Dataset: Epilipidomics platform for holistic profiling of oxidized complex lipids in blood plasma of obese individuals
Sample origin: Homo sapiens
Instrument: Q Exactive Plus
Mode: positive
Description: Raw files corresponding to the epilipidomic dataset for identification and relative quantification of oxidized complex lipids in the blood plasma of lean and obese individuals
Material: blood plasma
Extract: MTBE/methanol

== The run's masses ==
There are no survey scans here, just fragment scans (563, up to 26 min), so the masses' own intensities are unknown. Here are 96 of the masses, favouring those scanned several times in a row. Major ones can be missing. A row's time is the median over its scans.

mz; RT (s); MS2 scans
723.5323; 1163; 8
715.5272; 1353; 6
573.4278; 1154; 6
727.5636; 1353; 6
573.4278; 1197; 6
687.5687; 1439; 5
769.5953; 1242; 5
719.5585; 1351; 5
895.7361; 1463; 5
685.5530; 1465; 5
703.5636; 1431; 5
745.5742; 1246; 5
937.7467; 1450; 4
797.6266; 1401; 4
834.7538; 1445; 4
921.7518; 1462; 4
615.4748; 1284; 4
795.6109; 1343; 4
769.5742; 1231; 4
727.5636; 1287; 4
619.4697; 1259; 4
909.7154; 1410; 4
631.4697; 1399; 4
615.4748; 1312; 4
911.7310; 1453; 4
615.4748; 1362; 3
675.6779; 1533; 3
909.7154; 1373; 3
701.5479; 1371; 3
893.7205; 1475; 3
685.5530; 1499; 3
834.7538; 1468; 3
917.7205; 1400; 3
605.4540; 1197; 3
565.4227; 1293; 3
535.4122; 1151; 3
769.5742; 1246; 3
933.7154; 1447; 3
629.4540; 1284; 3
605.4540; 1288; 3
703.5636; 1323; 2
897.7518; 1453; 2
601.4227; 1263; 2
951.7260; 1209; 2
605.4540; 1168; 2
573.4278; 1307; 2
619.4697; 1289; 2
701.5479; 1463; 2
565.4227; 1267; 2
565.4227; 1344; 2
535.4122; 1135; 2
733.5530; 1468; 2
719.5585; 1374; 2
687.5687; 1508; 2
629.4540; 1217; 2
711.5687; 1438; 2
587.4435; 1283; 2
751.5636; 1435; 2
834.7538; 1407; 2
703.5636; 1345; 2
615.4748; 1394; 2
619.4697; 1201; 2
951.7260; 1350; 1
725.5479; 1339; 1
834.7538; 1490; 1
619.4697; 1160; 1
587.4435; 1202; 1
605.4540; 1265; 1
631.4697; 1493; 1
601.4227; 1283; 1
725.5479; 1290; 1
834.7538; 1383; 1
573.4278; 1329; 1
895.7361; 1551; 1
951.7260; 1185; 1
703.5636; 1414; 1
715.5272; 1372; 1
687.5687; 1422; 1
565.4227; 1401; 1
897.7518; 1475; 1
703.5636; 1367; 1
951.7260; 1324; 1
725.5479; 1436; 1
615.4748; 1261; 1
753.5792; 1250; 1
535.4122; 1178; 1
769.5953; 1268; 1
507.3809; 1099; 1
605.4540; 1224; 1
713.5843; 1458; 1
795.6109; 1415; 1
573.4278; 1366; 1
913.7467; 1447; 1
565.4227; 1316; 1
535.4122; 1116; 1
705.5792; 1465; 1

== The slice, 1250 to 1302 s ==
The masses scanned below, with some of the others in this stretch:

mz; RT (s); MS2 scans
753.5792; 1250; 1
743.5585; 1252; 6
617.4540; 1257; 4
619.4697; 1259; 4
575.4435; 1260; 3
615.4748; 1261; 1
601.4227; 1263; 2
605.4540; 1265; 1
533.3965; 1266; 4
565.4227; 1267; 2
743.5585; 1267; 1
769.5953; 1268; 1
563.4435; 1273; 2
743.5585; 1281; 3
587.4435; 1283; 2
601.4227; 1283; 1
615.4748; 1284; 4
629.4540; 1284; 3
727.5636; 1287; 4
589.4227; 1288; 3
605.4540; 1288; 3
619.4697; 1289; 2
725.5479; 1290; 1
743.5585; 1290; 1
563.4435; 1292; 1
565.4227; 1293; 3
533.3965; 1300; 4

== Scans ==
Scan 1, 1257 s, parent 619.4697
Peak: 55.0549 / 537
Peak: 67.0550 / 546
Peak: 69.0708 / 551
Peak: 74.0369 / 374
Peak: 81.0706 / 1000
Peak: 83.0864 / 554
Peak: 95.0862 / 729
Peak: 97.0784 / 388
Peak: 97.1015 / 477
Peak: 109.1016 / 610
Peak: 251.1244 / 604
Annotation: Tentatively the lipid PA O-31:1 (C34H67O7P, [M+H]+). A better scan would help confirm this.
Peak assignments: 55.0549 C4H7+; 67.0550 C5H7+; 69.0708 C5H9+; 81.0706 C6H9+; 83.0864 C6H11+; 95.0862 C7H11+; 97.1015 C7H13+; 109.1016 C8H13+

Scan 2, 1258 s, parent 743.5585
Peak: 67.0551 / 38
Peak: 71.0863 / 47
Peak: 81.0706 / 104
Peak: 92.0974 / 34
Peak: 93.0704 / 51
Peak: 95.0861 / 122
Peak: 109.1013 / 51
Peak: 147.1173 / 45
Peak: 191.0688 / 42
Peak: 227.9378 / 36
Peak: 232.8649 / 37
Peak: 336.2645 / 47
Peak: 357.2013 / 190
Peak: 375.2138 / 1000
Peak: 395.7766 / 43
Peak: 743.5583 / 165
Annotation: By mass alone: 109.1013 C8H13+, 95.0861 C7H11+, 93.0704 C7H9+, 81.0706 C6H9+.

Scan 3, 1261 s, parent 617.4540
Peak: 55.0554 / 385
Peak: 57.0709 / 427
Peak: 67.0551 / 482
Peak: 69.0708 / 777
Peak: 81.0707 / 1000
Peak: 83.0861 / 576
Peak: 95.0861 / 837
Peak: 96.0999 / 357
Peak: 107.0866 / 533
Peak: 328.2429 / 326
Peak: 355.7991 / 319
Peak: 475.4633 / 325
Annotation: Ion formula probably C34H66O7P+. A better scan would help confirm this.
Peak assignments: 55.0554 C4H7+; 57.0709 C4H9+; 67.0551 C5H7+; 69.0708 C5H9+; 81.0707 C6H9+; 83.0861 C6H11+; 95.0861 C7H11+; 107.0866 C8H11+

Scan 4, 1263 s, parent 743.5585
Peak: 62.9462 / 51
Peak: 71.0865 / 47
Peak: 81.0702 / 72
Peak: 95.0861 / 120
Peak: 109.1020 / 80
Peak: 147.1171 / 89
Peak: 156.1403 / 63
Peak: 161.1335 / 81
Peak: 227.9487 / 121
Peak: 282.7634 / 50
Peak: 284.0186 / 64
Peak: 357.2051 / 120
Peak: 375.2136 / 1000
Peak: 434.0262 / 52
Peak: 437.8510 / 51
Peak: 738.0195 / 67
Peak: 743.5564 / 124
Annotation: By mass alone: 161.1335 C12H17+, 147.1171 C11H15+, 109.1020 C8H13+, 95.0861 C7H11+, 81.0702 C6H9+.

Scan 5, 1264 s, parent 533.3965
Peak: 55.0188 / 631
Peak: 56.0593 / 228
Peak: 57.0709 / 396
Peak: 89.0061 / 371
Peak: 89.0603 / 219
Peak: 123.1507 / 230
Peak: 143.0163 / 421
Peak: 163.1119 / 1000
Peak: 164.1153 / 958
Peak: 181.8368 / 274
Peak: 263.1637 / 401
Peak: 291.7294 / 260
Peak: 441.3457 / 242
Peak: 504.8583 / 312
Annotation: By mass alone: 163.1119 C11H15O+, 89.0603 C4H9O2+.

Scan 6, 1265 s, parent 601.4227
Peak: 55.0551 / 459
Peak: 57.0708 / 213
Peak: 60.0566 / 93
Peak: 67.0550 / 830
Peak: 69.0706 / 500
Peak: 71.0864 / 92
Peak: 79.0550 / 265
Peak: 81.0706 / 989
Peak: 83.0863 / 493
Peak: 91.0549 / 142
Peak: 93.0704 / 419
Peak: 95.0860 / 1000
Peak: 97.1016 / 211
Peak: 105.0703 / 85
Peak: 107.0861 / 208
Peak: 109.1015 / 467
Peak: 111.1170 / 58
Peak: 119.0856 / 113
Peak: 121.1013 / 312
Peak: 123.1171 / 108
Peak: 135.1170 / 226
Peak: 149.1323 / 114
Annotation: By mass alone: 135.1170 C10H15+, 123.1171 C9H15+, 121.1013 C9H13+, 119.0856 C9H11+, 111.1170 C8H15+, 109.1015 C8H13+, 107.0861 C8H11+, 105.0703 C8H9+, 97.1016 C7H13+, 95.0860 C7H11+, 93.0704 C7H9+, 91.0549 C7H7+, 83.0863 C6H11+, 81.0706 C6H9+, 79.0550 C6H7+, 69.0706 C5H9+.

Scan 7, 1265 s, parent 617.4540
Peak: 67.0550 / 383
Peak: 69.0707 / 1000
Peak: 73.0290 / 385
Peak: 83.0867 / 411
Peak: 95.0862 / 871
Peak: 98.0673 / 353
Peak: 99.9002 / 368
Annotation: Tentatively the lipid PA 31:0 (C34H67O8P, [M+H-H2O]+). A better scan would help confirm this.
Peak assignments: 67.0550 C5H7+; 69.0707 C5H9+; 73.0290 C3H5O2+; 83.0867 C6H11+; 95.0862 C7H11+

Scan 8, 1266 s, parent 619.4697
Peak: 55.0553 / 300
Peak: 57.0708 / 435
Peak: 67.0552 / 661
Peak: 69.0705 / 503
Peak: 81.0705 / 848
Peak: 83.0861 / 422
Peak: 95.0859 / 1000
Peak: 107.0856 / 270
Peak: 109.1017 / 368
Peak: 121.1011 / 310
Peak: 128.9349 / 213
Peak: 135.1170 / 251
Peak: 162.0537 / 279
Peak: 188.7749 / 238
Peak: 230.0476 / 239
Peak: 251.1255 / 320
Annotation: Tentatively the lipid PA O-31:1 (C34H67O7P, [M+H]+). A better scan would help confirm this.
Peak assignments: 55.0553 C4H7+; 57.0708 C4H9+; 67.0552 C5H7+; 69.0705 C5H9+; 81.0705 C6H9+; 83.0861 C6H11+; 95.0859 C7H11+; 107.0856 C8H11+; 109.1017 C8H13+; 121.1011 C9H13+; 135.1170 C10H15+

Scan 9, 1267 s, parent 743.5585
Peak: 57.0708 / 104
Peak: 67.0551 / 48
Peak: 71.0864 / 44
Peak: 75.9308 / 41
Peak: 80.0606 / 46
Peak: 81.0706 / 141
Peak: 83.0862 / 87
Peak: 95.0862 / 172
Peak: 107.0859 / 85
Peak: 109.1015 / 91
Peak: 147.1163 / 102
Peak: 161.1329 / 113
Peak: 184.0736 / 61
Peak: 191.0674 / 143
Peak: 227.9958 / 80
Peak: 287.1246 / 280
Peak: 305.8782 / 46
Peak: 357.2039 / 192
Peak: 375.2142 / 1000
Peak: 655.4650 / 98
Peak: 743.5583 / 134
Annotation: Ion formula probably C47H76NaO5+.

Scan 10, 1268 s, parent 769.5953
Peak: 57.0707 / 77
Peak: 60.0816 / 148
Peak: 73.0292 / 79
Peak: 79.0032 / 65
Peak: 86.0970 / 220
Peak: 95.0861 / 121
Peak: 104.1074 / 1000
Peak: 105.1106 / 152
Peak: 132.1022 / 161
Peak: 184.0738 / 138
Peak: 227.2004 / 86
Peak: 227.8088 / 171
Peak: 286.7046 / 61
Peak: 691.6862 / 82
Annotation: By mass alone: 132.1022 C6H14NO2+, 104.1074 C5H14NO+, 95.0861 C7H11+, 86.0970 C5H12N+.

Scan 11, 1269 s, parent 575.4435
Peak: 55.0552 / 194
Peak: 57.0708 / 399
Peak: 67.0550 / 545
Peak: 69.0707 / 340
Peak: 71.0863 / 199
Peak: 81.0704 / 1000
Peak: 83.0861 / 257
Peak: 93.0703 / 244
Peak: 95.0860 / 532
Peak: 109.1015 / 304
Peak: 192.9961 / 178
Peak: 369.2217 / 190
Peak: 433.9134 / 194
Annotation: By mass alone: 109.1015 C8H13+, 95.0860 C7H11+, 93.0703 C7H9+, 83.0861 C6H11+, 81.0704 C6H9+, 71.0863 C5H11+.

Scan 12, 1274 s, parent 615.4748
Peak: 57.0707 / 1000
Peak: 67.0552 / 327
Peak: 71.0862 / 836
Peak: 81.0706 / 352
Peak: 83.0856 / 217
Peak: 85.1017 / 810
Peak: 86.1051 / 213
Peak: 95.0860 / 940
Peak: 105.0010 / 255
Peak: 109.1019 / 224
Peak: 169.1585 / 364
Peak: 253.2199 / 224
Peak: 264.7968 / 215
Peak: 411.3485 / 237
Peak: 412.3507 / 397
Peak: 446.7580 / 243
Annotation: By mass alone: 109.1019 C8H13+, 95.0860 C7H11+, 85.1017 C6H13+, 83.0856 C6H11+, 81.0706 C6H9+, 71.0862 C5H11+.

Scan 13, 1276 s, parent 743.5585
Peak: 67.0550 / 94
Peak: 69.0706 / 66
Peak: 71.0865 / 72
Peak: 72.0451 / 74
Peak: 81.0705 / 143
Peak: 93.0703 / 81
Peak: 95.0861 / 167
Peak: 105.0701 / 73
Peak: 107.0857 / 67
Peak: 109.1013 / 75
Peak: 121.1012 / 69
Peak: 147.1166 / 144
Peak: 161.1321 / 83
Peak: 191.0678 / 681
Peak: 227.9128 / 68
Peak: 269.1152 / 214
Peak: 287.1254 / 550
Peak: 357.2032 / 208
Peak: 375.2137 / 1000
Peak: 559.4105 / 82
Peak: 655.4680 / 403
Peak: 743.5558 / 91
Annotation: Ion formula probably C47H76NaO5+.

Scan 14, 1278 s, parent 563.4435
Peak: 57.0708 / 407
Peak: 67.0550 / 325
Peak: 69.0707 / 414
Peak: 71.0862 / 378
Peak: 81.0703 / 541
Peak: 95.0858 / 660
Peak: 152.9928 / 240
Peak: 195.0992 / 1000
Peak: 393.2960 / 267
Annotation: Likely formula C36H60O3 ([M+Na]+, ion C36H60NaO3+). Class: Steroids and steroid derivatives. A better scan would help confirm this.
Peak assignments: 57.0708 C4H9+; 67.0550 C5H7+; 69.0707 C5H9+; 71.0862 C5H11+; 81.0703 C6H9+; 95.0858 C7H11+; 195.0992 C9H16NaO3+
Candidates for C36H60O3 [M+Na]+, with the chance of each: CC(=O)CCCCCCC(=O)OC1CCC2(C)C(=CCC3C2CCC2(C)C(C(C)CCCC(C)C)CCC32)C1 0.12; CC(C)CCCC(C)C1CCC2C3CC=C4CC(OC(=O)CCCCCCCC=O)CCC4(C)C3CCC12C 0.11; something else 0.77

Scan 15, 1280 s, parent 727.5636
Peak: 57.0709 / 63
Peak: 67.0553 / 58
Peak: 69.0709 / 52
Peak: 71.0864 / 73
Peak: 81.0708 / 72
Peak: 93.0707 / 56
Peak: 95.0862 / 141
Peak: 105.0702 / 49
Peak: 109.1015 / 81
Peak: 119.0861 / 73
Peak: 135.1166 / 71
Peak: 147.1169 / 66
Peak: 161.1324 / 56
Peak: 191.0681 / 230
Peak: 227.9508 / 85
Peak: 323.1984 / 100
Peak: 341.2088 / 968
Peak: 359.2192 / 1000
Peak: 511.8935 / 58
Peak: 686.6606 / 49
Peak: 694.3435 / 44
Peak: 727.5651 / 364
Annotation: Ion formula probably C47H76NaO4+.

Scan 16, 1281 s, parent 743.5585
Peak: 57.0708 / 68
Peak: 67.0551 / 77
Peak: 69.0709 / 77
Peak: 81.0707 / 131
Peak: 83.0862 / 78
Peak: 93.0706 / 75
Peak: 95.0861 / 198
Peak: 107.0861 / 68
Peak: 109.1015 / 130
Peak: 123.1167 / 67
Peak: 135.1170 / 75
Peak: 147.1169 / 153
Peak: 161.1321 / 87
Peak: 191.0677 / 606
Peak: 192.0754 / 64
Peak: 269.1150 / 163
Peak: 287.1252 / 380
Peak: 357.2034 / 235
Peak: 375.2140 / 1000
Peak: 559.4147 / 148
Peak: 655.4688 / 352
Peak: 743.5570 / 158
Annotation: Ion formula probably C47H76NaO5+.

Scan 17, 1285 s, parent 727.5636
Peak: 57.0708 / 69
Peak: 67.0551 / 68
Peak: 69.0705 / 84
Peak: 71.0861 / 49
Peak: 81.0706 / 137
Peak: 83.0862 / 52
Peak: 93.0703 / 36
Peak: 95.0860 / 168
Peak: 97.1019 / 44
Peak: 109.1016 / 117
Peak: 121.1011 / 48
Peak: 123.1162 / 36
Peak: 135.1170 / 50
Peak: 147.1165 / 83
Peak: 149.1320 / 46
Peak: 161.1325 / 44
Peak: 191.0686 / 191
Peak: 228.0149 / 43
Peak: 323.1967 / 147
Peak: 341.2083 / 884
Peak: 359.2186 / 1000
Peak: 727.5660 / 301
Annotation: Ion formula probably C47H76NaO4+.

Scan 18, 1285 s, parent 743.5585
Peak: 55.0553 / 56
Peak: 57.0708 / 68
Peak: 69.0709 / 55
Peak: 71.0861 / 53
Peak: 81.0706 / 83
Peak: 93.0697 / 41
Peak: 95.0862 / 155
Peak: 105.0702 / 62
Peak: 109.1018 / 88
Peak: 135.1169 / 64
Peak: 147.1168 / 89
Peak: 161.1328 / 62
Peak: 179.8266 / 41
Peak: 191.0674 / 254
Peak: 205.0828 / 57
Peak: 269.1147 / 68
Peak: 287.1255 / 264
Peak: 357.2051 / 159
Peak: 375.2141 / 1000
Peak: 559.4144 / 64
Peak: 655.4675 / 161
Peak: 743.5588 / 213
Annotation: Ion formula probably C47H76NaO5+.

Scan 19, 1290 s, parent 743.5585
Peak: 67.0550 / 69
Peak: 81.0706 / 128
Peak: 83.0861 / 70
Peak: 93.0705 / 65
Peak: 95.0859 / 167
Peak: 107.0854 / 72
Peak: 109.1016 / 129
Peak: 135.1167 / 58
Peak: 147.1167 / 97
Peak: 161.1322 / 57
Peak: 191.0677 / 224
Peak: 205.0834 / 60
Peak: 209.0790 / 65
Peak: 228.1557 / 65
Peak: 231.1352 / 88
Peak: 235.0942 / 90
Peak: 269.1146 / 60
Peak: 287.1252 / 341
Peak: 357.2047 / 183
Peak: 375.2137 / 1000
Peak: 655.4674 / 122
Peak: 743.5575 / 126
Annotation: Ion formula probably C47H76NaO5+.

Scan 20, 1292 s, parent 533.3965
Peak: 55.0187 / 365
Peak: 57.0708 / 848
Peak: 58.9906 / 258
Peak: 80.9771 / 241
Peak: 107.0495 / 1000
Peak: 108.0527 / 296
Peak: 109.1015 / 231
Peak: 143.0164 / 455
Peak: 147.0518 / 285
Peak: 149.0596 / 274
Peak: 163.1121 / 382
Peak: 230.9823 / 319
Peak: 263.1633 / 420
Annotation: By mass alone: 163.1121 C11H15O+, 109.1015 C8H13+, 107.0495 C7H7O+.

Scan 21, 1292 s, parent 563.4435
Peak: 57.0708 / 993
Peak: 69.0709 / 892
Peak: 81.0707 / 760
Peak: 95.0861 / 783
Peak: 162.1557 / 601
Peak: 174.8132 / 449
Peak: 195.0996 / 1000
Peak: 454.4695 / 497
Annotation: Likely formula C36H60O3 ([M+Na]+, ion C36H60NaO3+). Class: Steroids and steroid derivatives.
Peak assignments: 57.0708 C4H9+; 69.0709 C5H9+; 81.0707 C6H9+; 95.0861 C7H11+; 195.0996 C9H16NaO3+
Candidates for C36H60O3 [M+Na]+, with the chance of each: CC(=O)CCCCCCC(=O)OC1CCC2(C)C(=CCC3C2CCC2(C)C(C(C)CCCC(C)C)CCC32)C1 0.17; CC(C)CCCC(C)C1CCC2C3CC=C4CC(OC(=O)CCCCCCCC=O)CCC4(C)C3CCC12C 0.16; CC(C)CCCC(C)C1CCC2C3CC=C4CC(OC(=O)CCC(=O)CC(C)(C)C)CCC4(C)C3CCC12C 0.03; something else 0.64

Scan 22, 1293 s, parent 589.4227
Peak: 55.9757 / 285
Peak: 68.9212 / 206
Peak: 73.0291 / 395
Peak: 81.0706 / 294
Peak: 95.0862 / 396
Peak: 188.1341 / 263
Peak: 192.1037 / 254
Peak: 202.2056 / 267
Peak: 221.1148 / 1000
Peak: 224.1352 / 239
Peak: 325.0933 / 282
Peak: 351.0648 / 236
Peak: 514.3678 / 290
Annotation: By mass alone: 95.0862 C7H11+, 81.0706 C6H9+, 73.0291 C3H5O2+.

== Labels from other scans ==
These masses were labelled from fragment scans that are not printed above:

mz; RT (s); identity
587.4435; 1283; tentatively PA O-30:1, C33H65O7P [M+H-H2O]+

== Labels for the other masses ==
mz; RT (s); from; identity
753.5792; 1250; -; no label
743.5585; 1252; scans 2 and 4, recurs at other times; no label (perhaps background, or a peak's tail)
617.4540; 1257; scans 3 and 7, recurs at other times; tentatively PA 31:0, C34H67O8P [M+H-H2O]+ (perhaps background, or a peak's tail)
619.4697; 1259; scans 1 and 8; tentatively PA O-31:1, C34H67O7P [M+H]+
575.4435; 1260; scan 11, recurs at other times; no label (perhaps background, or a peak's tail)
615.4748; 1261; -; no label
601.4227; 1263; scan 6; no label
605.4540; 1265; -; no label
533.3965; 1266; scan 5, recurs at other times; no label (perhaps background, or a peak's tail)
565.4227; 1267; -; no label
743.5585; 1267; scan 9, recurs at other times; tentatively C47H76NaO5+ (perhaps background, or a peak's tail)
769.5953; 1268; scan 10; no label
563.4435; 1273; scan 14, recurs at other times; probably C36H60O3 [M+Na]+ (perhaps background, or a peak's tail)
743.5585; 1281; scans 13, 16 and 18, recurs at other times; tentatively C47H76NaO5+ (perhaps background, or a peak's tail)
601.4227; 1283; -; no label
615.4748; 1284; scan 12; no label
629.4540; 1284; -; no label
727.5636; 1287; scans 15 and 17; tentatively C47H76NaO4+
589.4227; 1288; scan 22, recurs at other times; no label (perhaps background, or a peak's tail)
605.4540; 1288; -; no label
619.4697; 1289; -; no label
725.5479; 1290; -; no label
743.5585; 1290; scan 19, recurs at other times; tentatively C47H76NaO5+ (perhaps background, or a peak's tail)
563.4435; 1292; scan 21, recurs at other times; probably C36H60O3 [M+Na]+ (perhaps background, or a peak's tail)
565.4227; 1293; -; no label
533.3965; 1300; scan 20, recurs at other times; no label (perhaps background, or a peak's tail)